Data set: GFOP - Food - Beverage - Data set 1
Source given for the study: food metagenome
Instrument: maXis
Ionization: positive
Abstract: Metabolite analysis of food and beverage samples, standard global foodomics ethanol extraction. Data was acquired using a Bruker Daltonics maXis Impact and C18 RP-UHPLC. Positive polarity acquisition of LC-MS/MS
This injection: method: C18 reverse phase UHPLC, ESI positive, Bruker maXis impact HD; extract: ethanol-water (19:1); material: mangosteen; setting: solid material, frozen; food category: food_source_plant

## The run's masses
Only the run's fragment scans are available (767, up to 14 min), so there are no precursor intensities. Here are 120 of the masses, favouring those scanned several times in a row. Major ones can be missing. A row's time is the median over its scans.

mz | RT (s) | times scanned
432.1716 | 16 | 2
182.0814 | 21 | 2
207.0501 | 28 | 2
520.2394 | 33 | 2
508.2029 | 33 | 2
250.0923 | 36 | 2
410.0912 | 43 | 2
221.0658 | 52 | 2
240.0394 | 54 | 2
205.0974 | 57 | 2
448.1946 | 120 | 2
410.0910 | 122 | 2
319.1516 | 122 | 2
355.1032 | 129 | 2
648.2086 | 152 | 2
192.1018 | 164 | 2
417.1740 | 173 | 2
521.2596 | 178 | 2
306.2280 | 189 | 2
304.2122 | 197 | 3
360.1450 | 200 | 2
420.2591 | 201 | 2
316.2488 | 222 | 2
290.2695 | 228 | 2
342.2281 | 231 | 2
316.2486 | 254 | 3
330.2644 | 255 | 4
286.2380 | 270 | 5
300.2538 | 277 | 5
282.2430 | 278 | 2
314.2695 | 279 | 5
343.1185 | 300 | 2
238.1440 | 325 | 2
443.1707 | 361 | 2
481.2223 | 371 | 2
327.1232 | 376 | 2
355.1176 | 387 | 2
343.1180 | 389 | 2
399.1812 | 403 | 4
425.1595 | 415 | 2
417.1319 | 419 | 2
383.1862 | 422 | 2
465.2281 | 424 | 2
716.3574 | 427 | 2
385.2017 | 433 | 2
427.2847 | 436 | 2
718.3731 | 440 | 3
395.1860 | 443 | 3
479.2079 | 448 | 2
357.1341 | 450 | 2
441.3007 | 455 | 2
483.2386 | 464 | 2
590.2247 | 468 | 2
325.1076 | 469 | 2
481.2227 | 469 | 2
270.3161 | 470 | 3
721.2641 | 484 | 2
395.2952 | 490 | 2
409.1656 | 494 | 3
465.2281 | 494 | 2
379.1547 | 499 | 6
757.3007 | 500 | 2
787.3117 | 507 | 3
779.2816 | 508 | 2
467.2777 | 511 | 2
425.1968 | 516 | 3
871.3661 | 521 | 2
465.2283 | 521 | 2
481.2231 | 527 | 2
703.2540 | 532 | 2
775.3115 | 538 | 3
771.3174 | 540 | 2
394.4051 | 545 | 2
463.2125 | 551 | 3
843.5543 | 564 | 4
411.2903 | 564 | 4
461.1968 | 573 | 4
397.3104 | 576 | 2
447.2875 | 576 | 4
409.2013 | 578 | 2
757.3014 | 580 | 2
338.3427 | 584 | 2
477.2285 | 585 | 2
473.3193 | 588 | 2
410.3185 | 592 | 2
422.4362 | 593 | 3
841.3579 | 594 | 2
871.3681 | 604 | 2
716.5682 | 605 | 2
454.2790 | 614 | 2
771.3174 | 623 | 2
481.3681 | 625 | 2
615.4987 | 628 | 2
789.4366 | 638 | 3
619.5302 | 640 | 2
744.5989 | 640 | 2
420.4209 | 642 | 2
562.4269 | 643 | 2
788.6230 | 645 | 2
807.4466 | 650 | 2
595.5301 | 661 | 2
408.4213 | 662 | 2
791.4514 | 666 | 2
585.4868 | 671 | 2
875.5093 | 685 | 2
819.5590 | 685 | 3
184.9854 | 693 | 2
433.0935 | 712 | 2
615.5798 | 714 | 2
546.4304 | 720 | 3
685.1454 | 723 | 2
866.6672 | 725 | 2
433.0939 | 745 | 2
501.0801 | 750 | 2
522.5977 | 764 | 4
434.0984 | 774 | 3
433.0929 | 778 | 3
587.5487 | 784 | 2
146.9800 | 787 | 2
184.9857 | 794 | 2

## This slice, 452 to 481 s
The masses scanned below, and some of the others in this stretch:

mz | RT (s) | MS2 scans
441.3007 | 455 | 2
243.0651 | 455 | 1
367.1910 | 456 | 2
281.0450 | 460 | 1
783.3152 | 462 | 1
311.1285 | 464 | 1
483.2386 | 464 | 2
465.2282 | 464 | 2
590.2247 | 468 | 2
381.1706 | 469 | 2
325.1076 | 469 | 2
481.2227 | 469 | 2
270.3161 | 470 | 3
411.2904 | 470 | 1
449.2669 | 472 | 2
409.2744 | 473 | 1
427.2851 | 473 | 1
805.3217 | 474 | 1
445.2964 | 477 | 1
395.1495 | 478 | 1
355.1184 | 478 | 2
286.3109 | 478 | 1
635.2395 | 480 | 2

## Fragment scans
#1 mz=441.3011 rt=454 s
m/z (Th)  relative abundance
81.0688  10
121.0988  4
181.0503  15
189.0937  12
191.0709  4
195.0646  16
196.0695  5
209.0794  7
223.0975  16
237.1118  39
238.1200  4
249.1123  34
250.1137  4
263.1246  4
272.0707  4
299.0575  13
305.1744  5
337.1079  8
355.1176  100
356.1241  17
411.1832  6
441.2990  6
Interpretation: Ion formula probably C28H41O4+. Some main peaks are unassigned, so the spectrum may be mixed.

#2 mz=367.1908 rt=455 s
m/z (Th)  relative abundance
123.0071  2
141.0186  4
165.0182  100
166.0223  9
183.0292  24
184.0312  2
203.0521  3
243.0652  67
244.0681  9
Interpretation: Level 3: related to the [M+H]+ ion of 5,7-Dihydroxy-8-C-geranylflavanone, CC(C)=CCCC(C)=CCc1c(O)cc(O)c2c1OC(c1ccccc1)CC2=O, with -C2H2 (-26.0157 Da). Likely C23H26O4, observed as [M+H]+. Reads as C2H2 fewer.
Fragment ions: 141.0186 = C6H5O4+; 165.0182 = C8H5O4+; 243.0652 = C14H11O4+

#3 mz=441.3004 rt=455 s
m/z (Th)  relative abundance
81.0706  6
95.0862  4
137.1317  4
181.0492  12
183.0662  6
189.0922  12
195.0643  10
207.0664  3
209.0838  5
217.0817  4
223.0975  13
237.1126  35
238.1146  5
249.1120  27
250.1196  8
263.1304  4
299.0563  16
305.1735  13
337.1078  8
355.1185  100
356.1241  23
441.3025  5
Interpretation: Ion formula probably C28H41O4+. Some main peaks are unassigned, so the spectrum may be mixed.

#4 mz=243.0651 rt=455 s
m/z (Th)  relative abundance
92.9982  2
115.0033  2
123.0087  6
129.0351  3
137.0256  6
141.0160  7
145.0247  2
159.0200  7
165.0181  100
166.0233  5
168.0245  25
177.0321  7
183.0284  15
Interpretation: Ion formula probably C14H11O4+. (p = 0.70).
Fragment ions: 165.0181 = C8H5O4+

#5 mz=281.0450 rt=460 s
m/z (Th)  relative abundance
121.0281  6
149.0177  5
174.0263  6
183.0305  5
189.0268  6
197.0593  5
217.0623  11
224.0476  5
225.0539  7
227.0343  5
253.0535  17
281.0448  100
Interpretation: Ion formula probably C16H9O5+.

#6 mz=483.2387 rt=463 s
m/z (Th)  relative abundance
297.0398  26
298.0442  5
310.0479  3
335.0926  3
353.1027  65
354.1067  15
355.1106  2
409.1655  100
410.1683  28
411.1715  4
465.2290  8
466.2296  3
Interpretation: The ion is C28H35O7+. (p = 0.99). Class: Benzopyrans.
Fragment ions: 297.0398 = C16H9O6+; 353.1027 = C20H17O6+; 409.1655 = C24H25O6+; 465.2290 = C28H33O6+

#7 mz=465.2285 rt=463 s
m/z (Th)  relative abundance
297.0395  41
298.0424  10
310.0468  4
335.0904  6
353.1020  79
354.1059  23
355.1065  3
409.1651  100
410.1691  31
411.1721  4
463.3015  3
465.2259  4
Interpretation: Ion C28H33O6+, likely [M+H]+ of C28H32O6; structure open. (p = 0.98). Class: Benzopyrans.
Fragment ions: 297.0395 = C16H9O6+; 335.0904 = C20H15O5+; 353.1020 = C20H17O6+; 409.1651 = C24H25O6+; 465.2259 = C28H33O6+ (precursor)

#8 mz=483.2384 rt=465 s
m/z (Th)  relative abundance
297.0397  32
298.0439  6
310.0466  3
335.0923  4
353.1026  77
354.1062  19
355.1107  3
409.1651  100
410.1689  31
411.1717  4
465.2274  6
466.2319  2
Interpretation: Ion C28H35O7+, likely [M+H]+ of C28H34O7; structure open. (p = 0.99). Class: Benzopyrans.
Fragment ions: 297.0397 = C16H9O6+; 353.1026 = C20H17O6+; 409.1651 = C24H25O6+; 465.2274 = C28H33O6+

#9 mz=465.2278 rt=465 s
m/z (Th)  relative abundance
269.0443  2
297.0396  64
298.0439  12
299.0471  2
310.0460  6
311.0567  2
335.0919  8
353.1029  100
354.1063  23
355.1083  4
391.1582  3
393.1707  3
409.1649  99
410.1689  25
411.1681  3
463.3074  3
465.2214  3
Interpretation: Appears at about the same time as scan 8, and together they fit one molecule, C28H34O7, as [M+H]+ there and [M+H-H2O]+ here. The ion is then C28H33O6+.
Fragment ions: 297.0396 = C16H9O6+; 335.0919 = C20H15O5+; 353.1029 = C20H17O6+; 409.1649 = C24H25O6+

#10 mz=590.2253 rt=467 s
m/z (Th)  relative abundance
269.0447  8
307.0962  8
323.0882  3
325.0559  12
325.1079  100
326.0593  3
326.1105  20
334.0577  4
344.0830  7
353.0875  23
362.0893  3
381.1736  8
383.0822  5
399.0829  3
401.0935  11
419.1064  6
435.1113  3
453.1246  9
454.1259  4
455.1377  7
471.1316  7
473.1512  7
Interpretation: Ion formula probably C29H36NO12+. (p = 0.51).
Fragment ions: 269.0447 = C15H9O5+; 307.0962 = C19H15O4+; 325.0559 = C14H13O9+; 325.1079 = C19H17O5+; 344.0830 = C10H18NO12+; 353.0875 = C16H17O9+

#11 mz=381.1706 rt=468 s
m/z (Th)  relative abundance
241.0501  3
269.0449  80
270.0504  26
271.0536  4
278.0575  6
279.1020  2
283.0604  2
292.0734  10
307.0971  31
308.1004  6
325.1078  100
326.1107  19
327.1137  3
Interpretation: The ion is C23H25O5+. (p = 1.00). Class: Benzopyrans.
Fragment ions: 269.0449 = C15H9O5+; 307.0971 = C19H15O4+; 325.1078 = C19H17O5+

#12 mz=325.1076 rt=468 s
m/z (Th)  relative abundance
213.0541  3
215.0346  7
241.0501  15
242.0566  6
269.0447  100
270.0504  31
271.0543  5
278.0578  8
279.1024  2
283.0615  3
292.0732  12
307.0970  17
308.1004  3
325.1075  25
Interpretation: The ion is C19H17O5+. Possibly formed in the source. (p = 1.00).
Fragment ions: 215.0346 = C12H7O4+; 241.0501 = C14H9O4+; 269.0447 = C15H9O5+; 292.0732 = C18H12O4+•; 307.0970 = C19H15O4+; 325.1075 = C19H17O5+ (precursor)

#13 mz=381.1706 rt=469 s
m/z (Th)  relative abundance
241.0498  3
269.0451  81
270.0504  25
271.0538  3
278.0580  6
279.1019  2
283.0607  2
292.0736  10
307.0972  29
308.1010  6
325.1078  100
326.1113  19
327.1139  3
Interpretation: The ion is C23H25O5+. (p = 1.00). Class: Benzopyrans.
Fragment ions: 269.0451 = C15H9O5+; 307.0972 = C19H15O4+; 325.1078 = C19H17O5+

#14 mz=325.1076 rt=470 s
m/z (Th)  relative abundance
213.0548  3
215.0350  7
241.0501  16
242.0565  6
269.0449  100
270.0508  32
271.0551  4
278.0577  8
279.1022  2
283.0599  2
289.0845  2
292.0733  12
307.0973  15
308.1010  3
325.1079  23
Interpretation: The ion is C19H17O5+. Possibly formed in the source. (p = 1.00).
Fragment ions: 241.0501 = C14H9O4+; 269.0449 = C15H9O5+; 292.0733 = C18H12O4+•; 307.0973 = C19H15O4+; 325.1079 = C19H17O5+ (precursor)

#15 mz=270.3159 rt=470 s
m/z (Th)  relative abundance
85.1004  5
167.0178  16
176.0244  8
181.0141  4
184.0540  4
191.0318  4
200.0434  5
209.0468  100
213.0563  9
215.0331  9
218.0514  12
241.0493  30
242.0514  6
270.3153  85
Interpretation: Ion formula probably C18H40N+. Some main peaks are unassigned, so the spectrum may be mixed.

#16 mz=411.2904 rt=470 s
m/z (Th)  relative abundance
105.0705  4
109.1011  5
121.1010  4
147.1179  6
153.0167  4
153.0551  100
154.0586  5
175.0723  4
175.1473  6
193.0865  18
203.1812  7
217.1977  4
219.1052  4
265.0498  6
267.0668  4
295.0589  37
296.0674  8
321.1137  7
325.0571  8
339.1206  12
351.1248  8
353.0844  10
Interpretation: Ion formula probably C27H39O3+. (p = 0.83). Class: Prenol lipids.
Fragment ions: 105.0705 = C8H9+; 109.1011 = C8H13+; 121.1010 = C9H13+; 153.0551 = C8H9O3+; 175.1473 = C13H19+; 193.0865 = C11H13O3+

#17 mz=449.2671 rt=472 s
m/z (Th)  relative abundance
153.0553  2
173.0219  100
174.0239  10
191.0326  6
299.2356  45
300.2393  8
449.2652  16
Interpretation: The ion is C27H38NaO4+. Another ion of the same compound would help confirm this. (p = 0.98).
Fragment ions: 173.0219 = C8H6NaO3+; 299.2356 = C19H32NaO+; 449.2652 = C27H38NaO4+ (precursor)

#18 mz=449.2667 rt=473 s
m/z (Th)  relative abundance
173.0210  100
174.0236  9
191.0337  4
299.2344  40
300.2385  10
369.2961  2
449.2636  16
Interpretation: Ion C27H38NaO4+, likely [M+Na]+ of C27H38O4; structure open. (p = 0.96).
Fragment ions: 173.0210 = C8H6NaO3+; 299.2344 = C19H32NaO+; 449.2636 = C27H38NaO4+ (precursor)

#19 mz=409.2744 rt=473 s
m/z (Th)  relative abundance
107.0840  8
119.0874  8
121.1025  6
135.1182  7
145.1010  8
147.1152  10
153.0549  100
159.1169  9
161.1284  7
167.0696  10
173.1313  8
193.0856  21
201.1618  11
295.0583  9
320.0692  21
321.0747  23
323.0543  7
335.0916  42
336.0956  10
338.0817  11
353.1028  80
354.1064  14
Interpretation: The ion is C27H37O3+. Some main peaks are unassigned, so the spectrum may be mixed.

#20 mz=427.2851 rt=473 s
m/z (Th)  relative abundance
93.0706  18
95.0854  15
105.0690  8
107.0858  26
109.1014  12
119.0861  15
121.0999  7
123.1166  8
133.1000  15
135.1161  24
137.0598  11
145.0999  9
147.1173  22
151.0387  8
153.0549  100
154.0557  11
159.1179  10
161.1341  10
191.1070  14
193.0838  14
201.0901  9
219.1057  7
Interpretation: Elutes with scan 18, and together they fit one molecule, C27H38O4, as [M+Na]+ there and [M+H]+ here. So this ion is probably C27H39O4+.
Fragment ions: 93.0706 = C7H9+; 95.0854 = C7H11+; 105.0690 = C8H9+; 107.0858 = C8H11+; 109.1014 = C8H13+; 119.0861 = C9H11+; 123.1166 = C9H15+; 135.1161 = C10H15+; 137.0598 = C8H9O2+; 147.1173 = C11H15+; 151.0387 = C8H7O3+; 153.0549 = C8H9O3+; 191.1070 = C12H15O2+; 201.0901 = C13H13O2+

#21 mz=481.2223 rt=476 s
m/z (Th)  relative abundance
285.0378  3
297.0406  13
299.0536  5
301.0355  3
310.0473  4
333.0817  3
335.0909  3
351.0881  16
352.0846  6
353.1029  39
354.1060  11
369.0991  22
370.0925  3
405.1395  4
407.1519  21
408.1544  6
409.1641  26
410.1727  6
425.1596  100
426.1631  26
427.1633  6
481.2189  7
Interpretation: Ion C28H33O7+, likely [M+H]+ of C28H32O7; structure open. (p = 0.80). Class: Benzopyrans.
Fragment ions: 297.0406 = C16H9O6+; 353.1029 = C20H17O6+; 409.1641 = C24H25O6+; 425.1596 = C24H25O7+; 481.2189 = C28H33O7+ (precursor)

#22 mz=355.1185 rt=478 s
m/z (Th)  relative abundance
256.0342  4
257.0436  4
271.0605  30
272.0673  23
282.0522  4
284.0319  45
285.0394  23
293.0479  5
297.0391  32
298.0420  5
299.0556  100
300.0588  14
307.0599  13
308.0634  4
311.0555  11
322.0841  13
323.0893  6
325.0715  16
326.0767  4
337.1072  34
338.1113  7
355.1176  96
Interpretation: The ion is C20H19O6+. (p = 0.99).
Fragment ions: 271.0605 = C15H11O5+; 272.0673 = C15H12O5+•; 284.0319 = C15H8O6+•; 285.0394 = C15H9O6+; 297.0391 = C16H9O6+; 299.0556 = C16H11O6+; 307.0599 = C18H11O5+; 311.0555 = C17H11O6+; 322.0841 = C19H14O5+•; 325.0715 = C18H13O6+; 337.1072 = C20H17O5+; 355.1176 = C20H19O6+ (precursor)

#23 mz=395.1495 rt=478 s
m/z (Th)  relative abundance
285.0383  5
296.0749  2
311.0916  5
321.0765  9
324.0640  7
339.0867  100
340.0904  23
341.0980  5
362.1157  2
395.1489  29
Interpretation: Ion C23H23O6+, likely [M+H]+ of C23H22O6; structure open. (p = 0.99). Class: Benzopyrans.
Chance of each structure for C23H22O6 [M+H]+: garcinone B, CC(C)=CCc1c(O)cc2oc3cc(O)c4c(c3c(=O)c2c1O)C=CC(C)(C)O4 0.22; CC(C)=CCc1c2c(c(O)c3c(=O)c4ccc(O)c(O)c4oc13)C=CC(C)(C)O2 0.03; CC(C)=CCc1c2c(c3oc4c(O)c(O)ccc4c(=O)c3c1O)C=CC(C)(C)O2 0.03; Formoxanthone a, CC(C)=CCc1c(O)cc(O)c2c(=O)c3cc4c(c(O)c3oc12)OC(C)(C)C=C4 0.03; something else 0.69
Fragment ions: 285.0383 = C15H9O6+; 311.0916 = C18H15O5+; 321.0765 = C19H13O5+; 339.0867 = C19H15O6+; 395.1489 = C23H23O6+ (precursor)

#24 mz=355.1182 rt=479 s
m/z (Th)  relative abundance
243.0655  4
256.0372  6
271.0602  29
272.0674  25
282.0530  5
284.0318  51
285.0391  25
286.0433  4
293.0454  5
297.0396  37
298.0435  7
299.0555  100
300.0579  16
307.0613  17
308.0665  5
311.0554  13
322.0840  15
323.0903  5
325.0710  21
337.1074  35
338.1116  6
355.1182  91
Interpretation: The ion is C20H19O6+. (p = 0.99).
Fragment ions: 243.0655 = C14H11O4+; 271.0602 = C15H11O5+; 272.0674 = C15H12O5+•; 284.0318 = C15H8O6+•; 285.0391 = C15H9O6+; 293.0454 = C17H9O5+; 297.0396 = C16H9O6+; 299.0555 = C16H11O6+; 307.0613 = C18H11O5+; 311.0554 = C17H11O6+; 322.0840 = C19H14O5+•; 325.0710 = C18H13O6+; 337.1074 = C20H17O5+; 355.1182 = C20H19O6+ (precursor)

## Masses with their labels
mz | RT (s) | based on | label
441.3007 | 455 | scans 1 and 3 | tentatively C28H41O4+ (the spectrum may be mixed)
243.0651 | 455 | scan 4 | tentatively C14H11O4+
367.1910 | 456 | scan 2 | probably C23H26O4 [M+H]+
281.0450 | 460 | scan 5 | tentatively C16H9O5+
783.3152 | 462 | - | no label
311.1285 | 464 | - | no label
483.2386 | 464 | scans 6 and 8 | probably C28H34O7 [M+H]+
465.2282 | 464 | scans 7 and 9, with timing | probably [M+H-H2O]+ of the molecule that gives 483.2386 (C28H34O7)
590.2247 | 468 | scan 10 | tentatively C29H36NO12+
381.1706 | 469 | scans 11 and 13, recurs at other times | C23H25O5+ (perhaps background, or a peak's tail)
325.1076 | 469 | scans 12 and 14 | C19H17O5+
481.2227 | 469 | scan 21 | probably C28H32O7 [M+H]+
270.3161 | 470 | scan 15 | tentatively C18H40N+ (the spectrum may be mixed)
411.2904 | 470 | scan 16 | tentatively C27H39O3+
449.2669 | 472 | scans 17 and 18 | probably C27H38O4 [M+Na]+
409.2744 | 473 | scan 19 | probably C27H37O3+ (the spectrum may be mixed)
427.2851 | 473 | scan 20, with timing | probably [M+H]+ of the molecule that gives 449.2669 (C27H38O4)
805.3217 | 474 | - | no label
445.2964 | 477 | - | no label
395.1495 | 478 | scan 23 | probably C23H22O6 [M+H]+
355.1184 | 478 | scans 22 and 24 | C20H19O6+
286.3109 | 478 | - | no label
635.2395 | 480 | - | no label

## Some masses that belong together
- At 464 s, 2 masses probably come from one molecule, C28H34O7: 483.2386 [M+H]+ and 465.2282 [M+H-H2O]+.
- At 472 s, 2 masses probably come from one molecule, C27H38O4: 449.2669 [M+Na]+ and 427.2851 [M+H]+.